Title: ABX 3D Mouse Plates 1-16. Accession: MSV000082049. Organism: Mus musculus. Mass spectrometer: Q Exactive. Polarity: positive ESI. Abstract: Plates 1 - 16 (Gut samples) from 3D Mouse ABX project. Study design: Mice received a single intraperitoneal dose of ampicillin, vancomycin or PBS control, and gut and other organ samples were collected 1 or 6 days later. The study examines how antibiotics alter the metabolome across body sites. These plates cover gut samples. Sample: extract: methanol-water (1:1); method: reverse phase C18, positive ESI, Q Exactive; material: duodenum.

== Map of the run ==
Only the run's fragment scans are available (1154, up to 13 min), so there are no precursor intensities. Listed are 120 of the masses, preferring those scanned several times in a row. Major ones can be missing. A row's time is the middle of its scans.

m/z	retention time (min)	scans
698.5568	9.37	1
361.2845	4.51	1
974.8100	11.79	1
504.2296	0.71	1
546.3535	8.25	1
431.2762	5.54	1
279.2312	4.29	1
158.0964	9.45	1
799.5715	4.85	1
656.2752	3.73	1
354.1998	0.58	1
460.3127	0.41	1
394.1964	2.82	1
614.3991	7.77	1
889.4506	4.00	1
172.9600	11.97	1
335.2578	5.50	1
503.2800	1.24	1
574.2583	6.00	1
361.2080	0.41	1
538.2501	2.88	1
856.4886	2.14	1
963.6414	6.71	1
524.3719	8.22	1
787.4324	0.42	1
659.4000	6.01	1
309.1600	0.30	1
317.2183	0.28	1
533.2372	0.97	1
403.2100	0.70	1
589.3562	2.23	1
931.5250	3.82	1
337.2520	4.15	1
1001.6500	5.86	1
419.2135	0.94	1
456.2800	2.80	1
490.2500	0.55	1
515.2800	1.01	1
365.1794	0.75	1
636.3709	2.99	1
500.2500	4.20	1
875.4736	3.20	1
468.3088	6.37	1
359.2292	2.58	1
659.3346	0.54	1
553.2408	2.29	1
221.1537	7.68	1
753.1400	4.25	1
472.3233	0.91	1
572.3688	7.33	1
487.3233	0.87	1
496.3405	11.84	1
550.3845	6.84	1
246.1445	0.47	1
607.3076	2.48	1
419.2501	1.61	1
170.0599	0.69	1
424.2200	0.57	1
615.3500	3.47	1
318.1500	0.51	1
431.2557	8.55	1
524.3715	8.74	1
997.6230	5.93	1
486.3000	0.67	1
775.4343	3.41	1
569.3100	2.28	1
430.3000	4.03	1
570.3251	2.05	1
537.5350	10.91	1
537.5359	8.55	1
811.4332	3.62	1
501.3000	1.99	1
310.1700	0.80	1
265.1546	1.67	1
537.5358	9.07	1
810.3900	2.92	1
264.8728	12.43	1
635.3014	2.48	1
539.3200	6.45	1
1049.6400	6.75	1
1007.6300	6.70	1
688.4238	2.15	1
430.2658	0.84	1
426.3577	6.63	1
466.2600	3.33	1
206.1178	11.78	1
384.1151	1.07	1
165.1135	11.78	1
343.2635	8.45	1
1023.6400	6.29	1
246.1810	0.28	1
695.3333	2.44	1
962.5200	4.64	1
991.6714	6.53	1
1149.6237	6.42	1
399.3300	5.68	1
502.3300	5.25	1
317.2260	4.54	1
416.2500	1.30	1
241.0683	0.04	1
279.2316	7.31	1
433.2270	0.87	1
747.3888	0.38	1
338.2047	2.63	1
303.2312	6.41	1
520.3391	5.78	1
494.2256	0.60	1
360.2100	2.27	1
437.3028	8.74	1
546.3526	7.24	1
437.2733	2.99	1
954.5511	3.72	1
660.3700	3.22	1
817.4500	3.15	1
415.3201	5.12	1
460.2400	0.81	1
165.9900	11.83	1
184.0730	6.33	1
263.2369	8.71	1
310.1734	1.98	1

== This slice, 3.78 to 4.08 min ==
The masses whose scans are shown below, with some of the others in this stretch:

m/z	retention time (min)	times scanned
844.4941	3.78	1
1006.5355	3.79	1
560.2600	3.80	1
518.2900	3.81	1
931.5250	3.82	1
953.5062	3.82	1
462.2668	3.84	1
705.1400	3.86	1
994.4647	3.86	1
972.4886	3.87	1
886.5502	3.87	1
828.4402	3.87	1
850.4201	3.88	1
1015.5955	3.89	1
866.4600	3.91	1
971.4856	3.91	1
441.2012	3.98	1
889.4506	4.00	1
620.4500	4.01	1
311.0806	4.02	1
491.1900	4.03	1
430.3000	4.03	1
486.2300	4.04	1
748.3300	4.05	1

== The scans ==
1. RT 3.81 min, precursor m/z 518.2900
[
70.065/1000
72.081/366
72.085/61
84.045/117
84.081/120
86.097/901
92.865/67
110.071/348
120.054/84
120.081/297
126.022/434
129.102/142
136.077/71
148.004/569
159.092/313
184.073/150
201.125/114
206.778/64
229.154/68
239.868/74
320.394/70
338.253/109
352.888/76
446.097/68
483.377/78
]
Best ion formula, uncertain: C27H45NNaO5S+.
Assigned peaks: 70.065 = C4H8N+ | 72.081 = C4H10N+ | 84.045 = C4H6NO+ | 84.081 = C5H10N+ | 86.097 = C5H12N+ | 120.081 = C8H10N+ | 126.022 = C2H8NO3S+ | 201.125 = C12H18NaO+
Candidates for C27H45NO5S [M+Na]+, with the chance of each: CC(CCC(=O)NCCS(=O)(=O)O)C1CCC2C3CCC4CC(C=O)CCC4(C)C3CCC12C (in silico) (0.17) | other (0.83)

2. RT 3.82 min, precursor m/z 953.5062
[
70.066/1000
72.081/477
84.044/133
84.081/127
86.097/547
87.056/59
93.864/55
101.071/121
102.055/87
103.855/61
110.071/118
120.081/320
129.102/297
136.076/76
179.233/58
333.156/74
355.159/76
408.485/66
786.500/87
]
C44H70N10NaO12+; most likely C44H70N10O12 as [M+Na]+. No structure assigned. Another ion of the same compound would help confirm this.
Assigned peaks: 70.066 = C4H8N+ | 72.081 = C4H10N+ | 84.044 = C4H6NO+ | 84.081 = C5H10N+ | 86.097 = C5H12N+ | 87.056 = C3H7N2O+ | 101.071 = C4H9N2O+ | 102.055 = C4H8NO2+ | 110.071 = C5H8N3+ | 120.081 = C8H10N+ | 136.076 = C8H10NO+

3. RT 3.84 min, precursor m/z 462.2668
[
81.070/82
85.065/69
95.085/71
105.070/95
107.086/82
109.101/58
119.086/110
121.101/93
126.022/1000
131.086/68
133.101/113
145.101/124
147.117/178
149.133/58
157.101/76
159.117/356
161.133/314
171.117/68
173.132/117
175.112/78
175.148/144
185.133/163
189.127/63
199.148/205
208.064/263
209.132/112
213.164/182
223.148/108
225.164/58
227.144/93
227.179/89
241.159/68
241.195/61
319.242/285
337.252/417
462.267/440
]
Best ion formula, uncertain: C26H40NO4S+.
Assigned peaks: 81.070 = C6H9+ | 85.065 = C5H9O+ | 95.085 = C7H11+ | 105.070 = C8H9+ | 107.086 = C8H11+ | 109.101 = C8H13+ | 119.086 = C9H11+ | 121.101 = C9H13+ | 126.022 = C2H8NO3S+ | 131.086 = C10H11+ | 133.101 = C10H13+ | 145.101 = C11H13+ | 147.117 = C11H15+ | 149.133 = C11H17+ | 157.101 = C12H13+ | 159.117 = C12H15+ | 161.133 = C12H17+ | 171.117 = C13H15+ | 173.132 = C13H17+ | 175.112 = C12H15O+ | 175.148 = C13H19+ | 185.133 = C14H17+ | 189.127 = C13H17O+ | 199.148 = C15H19+ | 208.064 = C7H14NO4S+ | 209.132 = C16H17+ | 213.164 = C16H21+ | 223.148 = C17H19+ | 225.164 = C17H21+ | 227.144 = C16H19O+ | 227.179 = C17H23+ | 241.159 = C17H21O+ | 241.195 = C18H25+ | 319.242 = C24H31+ | 337.252 = C24H33O+ | 462.267 = precursor

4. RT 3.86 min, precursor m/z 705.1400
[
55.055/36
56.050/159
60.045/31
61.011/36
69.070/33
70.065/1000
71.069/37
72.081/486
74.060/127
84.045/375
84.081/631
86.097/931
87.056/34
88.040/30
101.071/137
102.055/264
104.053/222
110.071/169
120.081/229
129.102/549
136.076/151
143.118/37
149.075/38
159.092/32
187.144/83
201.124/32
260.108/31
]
Small ions: 136.076 C8H10NO+, 120.081 C8H10N+, 110.071 C5H8N3+, 102.055 C4H8NO2+, 101.071 C4H9N2O+, 86.097 C5H12N+, 84.081 C5H10N+, 84.045 C4H6NO+, 74.060 C3H8NO+, 72.081 C4H10N+, 70.065 C4H8N+, 56.050 C3H6N+. Often a marker: 136.076 (tyrosine immonium), 120.081 (phenylalanine immonium), 110.071 (histidine immonium); isomers are possible. No confident formula. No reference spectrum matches.

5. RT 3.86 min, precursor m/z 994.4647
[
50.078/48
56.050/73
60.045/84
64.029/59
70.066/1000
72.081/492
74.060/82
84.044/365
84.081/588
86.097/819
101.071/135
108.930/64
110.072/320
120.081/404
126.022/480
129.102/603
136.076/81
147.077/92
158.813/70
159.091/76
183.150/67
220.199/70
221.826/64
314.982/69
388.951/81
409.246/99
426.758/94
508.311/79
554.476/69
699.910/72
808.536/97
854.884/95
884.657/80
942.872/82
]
Small ions: 147.077 C5H11N2O3+, 136.076 C8H10NO+, 120.081 C8H10N+, 110.072 C5H8N3+, 101.071 C4H9N2O+, 86.097 C5H12N+, 84.081 C5H10N+, 84.044 C4H6NO+, 74.060 C3H8NO+, 72.081 C4H10N+, 70.066 C4H8N+, 60.045 C2H6NO+, 56.050 C3H6N+. Often a marker: 120.081 (phenylalanine immonium), 110.072 (histidine immonium), 86.097 (leucine or isoleucine immonium); isomers are possible. No confident formula. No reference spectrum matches.

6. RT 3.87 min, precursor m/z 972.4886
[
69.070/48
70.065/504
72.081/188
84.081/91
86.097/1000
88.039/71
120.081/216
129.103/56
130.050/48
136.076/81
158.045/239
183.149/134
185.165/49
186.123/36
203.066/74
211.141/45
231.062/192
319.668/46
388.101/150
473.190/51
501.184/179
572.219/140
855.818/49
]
C50H67N8O12+; most likely C50H66N8O12 as [M+H]+. No structure assigned. What was isolated is the M+1 isotope of that ion.

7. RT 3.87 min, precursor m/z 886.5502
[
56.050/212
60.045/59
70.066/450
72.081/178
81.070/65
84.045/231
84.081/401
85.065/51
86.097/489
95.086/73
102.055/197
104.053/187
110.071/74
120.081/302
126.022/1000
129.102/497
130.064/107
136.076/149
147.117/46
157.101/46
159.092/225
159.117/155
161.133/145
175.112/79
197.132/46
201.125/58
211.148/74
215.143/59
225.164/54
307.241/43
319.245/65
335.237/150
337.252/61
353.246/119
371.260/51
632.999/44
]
Small ions: 161.133 C12H17+, 159.117 C12H15+, 159.092 C10H11N2+, 136.076 C8H10NO+, 120.081 C8H10N+, 110.071 C5H8N3+, 102.055 C4H8NO2+, 95.086 C7H11+, 86.097 C5H12N+, 85.065 C5H9O+, 84.081 C5H10N+, 84.045 C4H6NO+, 81.070 C6H9+, 72.081 C4H10N+, 70.066 C4H8N+, 60.045 C2H6NO+, 56.050 C3H6N+. Often a marker: 159.092 (tryptophan immonium), 120.081 (phenylalanine immonium), 86.097 (leucine or isoleucine immonium); isomers are possible. No confident formula. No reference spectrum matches.

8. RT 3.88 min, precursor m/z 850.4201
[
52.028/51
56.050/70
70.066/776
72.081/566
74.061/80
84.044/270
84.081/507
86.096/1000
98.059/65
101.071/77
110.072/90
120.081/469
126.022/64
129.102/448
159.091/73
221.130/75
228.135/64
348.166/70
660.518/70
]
C43H57N9NaO8+; most likely C43H57N9O8 as [M+Na]+. No structure assigned. Likely class: Polypeptides. Another ion of the same compound would help confirm this.
Assigned peaks: 56.050 = C3H6N+ | 70.066 = C4H8N+ | 72.081 = C4H10N+ | 74.061 = C3H8NO+ | 84.044 = C4H6NO+ | 84.081 = C5H10N+ | 86.096 = C5H12N+ | 98.059 = C5H8NO+ | 101.071 = C4H9N2O+ | 110.072 = C5H8N3+ | 120.081 = C8H10N+ | 159.091 = C10H11N2+

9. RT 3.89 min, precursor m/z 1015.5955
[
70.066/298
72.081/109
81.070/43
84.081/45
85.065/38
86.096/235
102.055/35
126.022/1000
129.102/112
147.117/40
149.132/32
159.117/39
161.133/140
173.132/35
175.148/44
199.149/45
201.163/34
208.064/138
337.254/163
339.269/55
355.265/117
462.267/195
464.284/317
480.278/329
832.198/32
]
Small ions: 161.133 C12H17+, 86.096 C5H12N+, 72.081 C4H10N+, 70.066 C4H8N+. Often a marker: 86.096 (leucine or isoleucine immonium), 70.066 (proline immonium); isomers are possible. No confident formula. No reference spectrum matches.

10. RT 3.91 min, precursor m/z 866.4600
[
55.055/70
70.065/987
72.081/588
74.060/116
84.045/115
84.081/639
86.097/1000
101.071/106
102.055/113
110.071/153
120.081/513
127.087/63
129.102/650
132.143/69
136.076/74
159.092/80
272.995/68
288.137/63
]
Small ions: 159.092 C10H11N2+, 136.076 C8H10NO+, 127.087 C6H11N2O+, 120.081 C8H10N+, 110.071 C5H8N3+, 102.055 C4H8NO2+, 101.071 C4H9N2O+, 86.097 C5H12N+, 84.081 C5H10N+, 84.045 C4H6NO+, 74.060 C3H8NO+, 72.081 C4H10N+, 70.065 C4H8N+, 55.055 C4H7+. Often a marker: 120.081 (phenylalanine immonium), 110.071 (histidine immonium), 86.097 (leucine or isoleucine immonium); isomers are possible. No confident formula. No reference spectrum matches.

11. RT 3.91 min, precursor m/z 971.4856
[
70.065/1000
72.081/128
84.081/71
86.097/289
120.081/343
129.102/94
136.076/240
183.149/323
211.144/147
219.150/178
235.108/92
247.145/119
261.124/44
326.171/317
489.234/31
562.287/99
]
C50H67N8O12+; most likely C50H66N8O12 as [M+H]+. No structure assigned.
Assigned peaks: 70.065 = C4H8N+ | 72.081 = C4H10N+ | 84.081 = C5H10N+ | 86.097 = C5H12N+ | 120.081 = C8H10N+ | 136.076 = C8H10NO+ | 183.149 = C10H19N2O+ | 211.144 = C11H19N2O2+ | 219.150 = C13H19N2O+ | 235.108 = C12H15N2O3+ | 247.145 = C14H19N2O2+ | 261.124 = C14H17N2O3+

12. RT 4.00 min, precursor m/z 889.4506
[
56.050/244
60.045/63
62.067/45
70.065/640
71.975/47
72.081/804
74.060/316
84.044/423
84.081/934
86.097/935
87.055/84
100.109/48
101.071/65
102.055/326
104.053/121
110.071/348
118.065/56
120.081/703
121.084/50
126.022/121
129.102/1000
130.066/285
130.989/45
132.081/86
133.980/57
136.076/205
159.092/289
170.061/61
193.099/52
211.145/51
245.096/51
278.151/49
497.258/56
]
Small ions: 159.092 C10H11N2+, 136.076 C8H10NO+, 132.081 C9H10N+, 130.066 C9H8N+, 120.081 C8H10N+, 118.065 C8H8N+, 110.071 C5H8N3+, 102.055 C4H8NO2+, 101.071 C4H9N2O+, 87.055 C3H7N2O+, 86.097 C5H12N+, 84.081 C5H10N+, 84.044 C4H6NO+, 74.060 C3H8NO+, 72.081 C4H10N+, 70.065 C4H8N+, 60.045 C2H6NO+, 56.050 C3H6N+. Often a marker: 159.092 (tryptophan immonium), 136.076 (tyrosine immonium), 130.066 (indole methylene); isomers are possible. No confident formula. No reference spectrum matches.

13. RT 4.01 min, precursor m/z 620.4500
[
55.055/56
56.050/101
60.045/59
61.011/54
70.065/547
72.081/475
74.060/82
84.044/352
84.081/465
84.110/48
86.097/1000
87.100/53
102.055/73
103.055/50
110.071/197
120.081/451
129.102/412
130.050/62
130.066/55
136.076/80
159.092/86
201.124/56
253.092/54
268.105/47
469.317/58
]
Small ions: 159.092 C10H11N2+, 136.076 C8H10NO+, 130.066 C9H8N+, 130.050 C5H8NO3+, 120.081 C8H10N+, 110.071 C5H8N3+, 102.055 C4H8NO2+, 86.097 C5H12N+, 84.081 C5H10N+, 84.044 C4H6NO+, 74.060 C3H8NO+, 72.081 C4H10N+, 70.065 C4H8N+, 60.045 C2H6NO+, 56.050 C3H6N+. Often a marker: 120.081 (phenylalanine immonium), 110.071 (histidine immonium), 86.097 (leucine or isoleucine immonium); isomers are possible. No confident formula. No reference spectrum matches.

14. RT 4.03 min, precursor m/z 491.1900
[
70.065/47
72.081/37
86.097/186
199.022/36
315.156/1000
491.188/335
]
Small ions: 86.097 C5H12N+. Often a marker: 86.097 (leucine or isoleucine immonium); isomers are possible. Ranked ion formulas (unconfirmed): C24H28N4NaO6+ 0.10. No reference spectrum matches.

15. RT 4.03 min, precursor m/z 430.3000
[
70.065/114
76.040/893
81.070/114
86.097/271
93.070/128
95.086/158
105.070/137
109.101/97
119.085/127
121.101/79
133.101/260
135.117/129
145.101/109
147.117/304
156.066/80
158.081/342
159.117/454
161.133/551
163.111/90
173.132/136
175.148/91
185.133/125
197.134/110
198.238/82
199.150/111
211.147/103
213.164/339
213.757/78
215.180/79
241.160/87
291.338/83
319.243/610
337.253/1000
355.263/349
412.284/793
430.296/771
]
Small ions: 161.133 C12H17+, 159.117 C12H15+, 158.081 C7H12NO3+, 156.066 C7H10NO3+, 147.117 C11H15+, 145.101 C11H13+, 135.117 C10H15+, 133.101 C10H13+, 121.101 C9H13+, 119.085 C9H11+, 109.101 C8H13+, 105.070 C8H9+, 95.086 C7H11+, 93.070 C7H9+, 86.097 C5H12N+, 81.070 C6H9+, 76.040 C2H6NO2+, 70.065 C4H8N+. Often a marker: 86.097 (leucine or isoleucine immonium); isomers are possible. No confident formula. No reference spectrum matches.

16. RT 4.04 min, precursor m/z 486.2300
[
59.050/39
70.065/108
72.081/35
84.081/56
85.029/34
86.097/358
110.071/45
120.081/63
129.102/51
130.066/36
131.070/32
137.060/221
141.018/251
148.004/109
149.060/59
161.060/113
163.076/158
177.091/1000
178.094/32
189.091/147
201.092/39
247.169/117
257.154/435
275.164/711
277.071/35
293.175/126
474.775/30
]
Small ions: 141.018 C6H5O4+, 120.081 C8H10N+, 86.097 C5H12N+, 84.081 C5H10N+, 70.065 C4H8N+. Often a marker: 86.097 (leucine or isoleucine immonium); isomers are possible. Ranked ion formulas (unconfirmed): C18H36N3O12+ 0.21. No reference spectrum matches.

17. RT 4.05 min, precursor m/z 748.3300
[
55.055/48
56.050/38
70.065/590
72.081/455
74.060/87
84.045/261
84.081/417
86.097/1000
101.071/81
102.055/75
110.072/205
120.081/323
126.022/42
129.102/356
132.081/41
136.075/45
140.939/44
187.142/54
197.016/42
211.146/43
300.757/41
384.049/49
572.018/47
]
Small ions: 120.081 C8H10N+, 110.072 C5H8N3+, 102.055 C4H8NO2+, 101.071 C4H9N2O+, 86.097 C5H12N+, 84.081 C5H10N+, 84.045 C4H6NO+, 74.060 C3H8NO+, 72.081 C4H10N+, 70.065 C4H8N+. Often a marker: 120.081 (phenylalanine immonium), 110.072 (histidine immonium), 86.097 (leucine or isoleucine immonium); isomers are possible. No confident formula. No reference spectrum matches.

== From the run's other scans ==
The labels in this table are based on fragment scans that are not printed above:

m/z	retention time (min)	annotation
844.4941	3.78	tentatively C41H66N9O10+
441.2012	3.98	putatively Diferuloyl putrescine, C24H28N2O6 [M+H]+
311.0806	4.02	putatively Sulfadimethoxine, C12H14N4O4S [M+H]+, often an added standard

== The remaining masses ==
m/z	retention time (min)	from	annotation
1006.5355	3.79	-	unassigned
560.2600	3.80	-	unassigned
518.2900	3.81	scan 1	tentatively C27H45NNaO5S+
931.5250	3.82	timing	probably [M+H]+ of the molecule that gives 953.5062 (C44H70N10O12)
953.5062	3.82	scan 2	probably C44H70N10O12 [M+Na]+
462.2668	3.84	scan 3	tentatively C26H40NO4S+
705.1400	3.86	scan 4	unassigned
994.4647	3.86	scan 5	unassigned
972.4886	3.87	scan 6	perhaps an isotope peak of C50H67N8O12+
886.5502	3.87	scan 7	unassigned
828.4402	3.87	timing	probably [M+H]+ of the molecule that gives 850.4201 (C43H57N9O8)
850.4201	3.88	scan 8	probably C43H57N9O8 [M+Na]+
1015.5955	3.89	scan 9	unassigned
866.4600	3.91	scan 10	unassigned
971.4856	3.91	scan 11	probably C50H66N8O12 [M+H]+
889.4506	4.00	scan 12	unassigned
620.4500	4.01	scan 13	unassigned
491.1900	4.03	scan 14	unassigned
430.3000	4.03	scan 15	unassigned
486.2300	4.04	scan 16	unassigned
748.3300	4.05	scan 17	unassigned

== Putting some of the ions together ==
- At 3.82 min, 2 masses probably come from one molecule, C44H70N10O12: 953.5062 [M+Na]+ and 931.5250 [M+H]+.
- At 3.88 min, 2 masses probably come from one molecule, C43H57N9O8: 850.4201 [M+Na]+ and 828.4402 [M+H]+.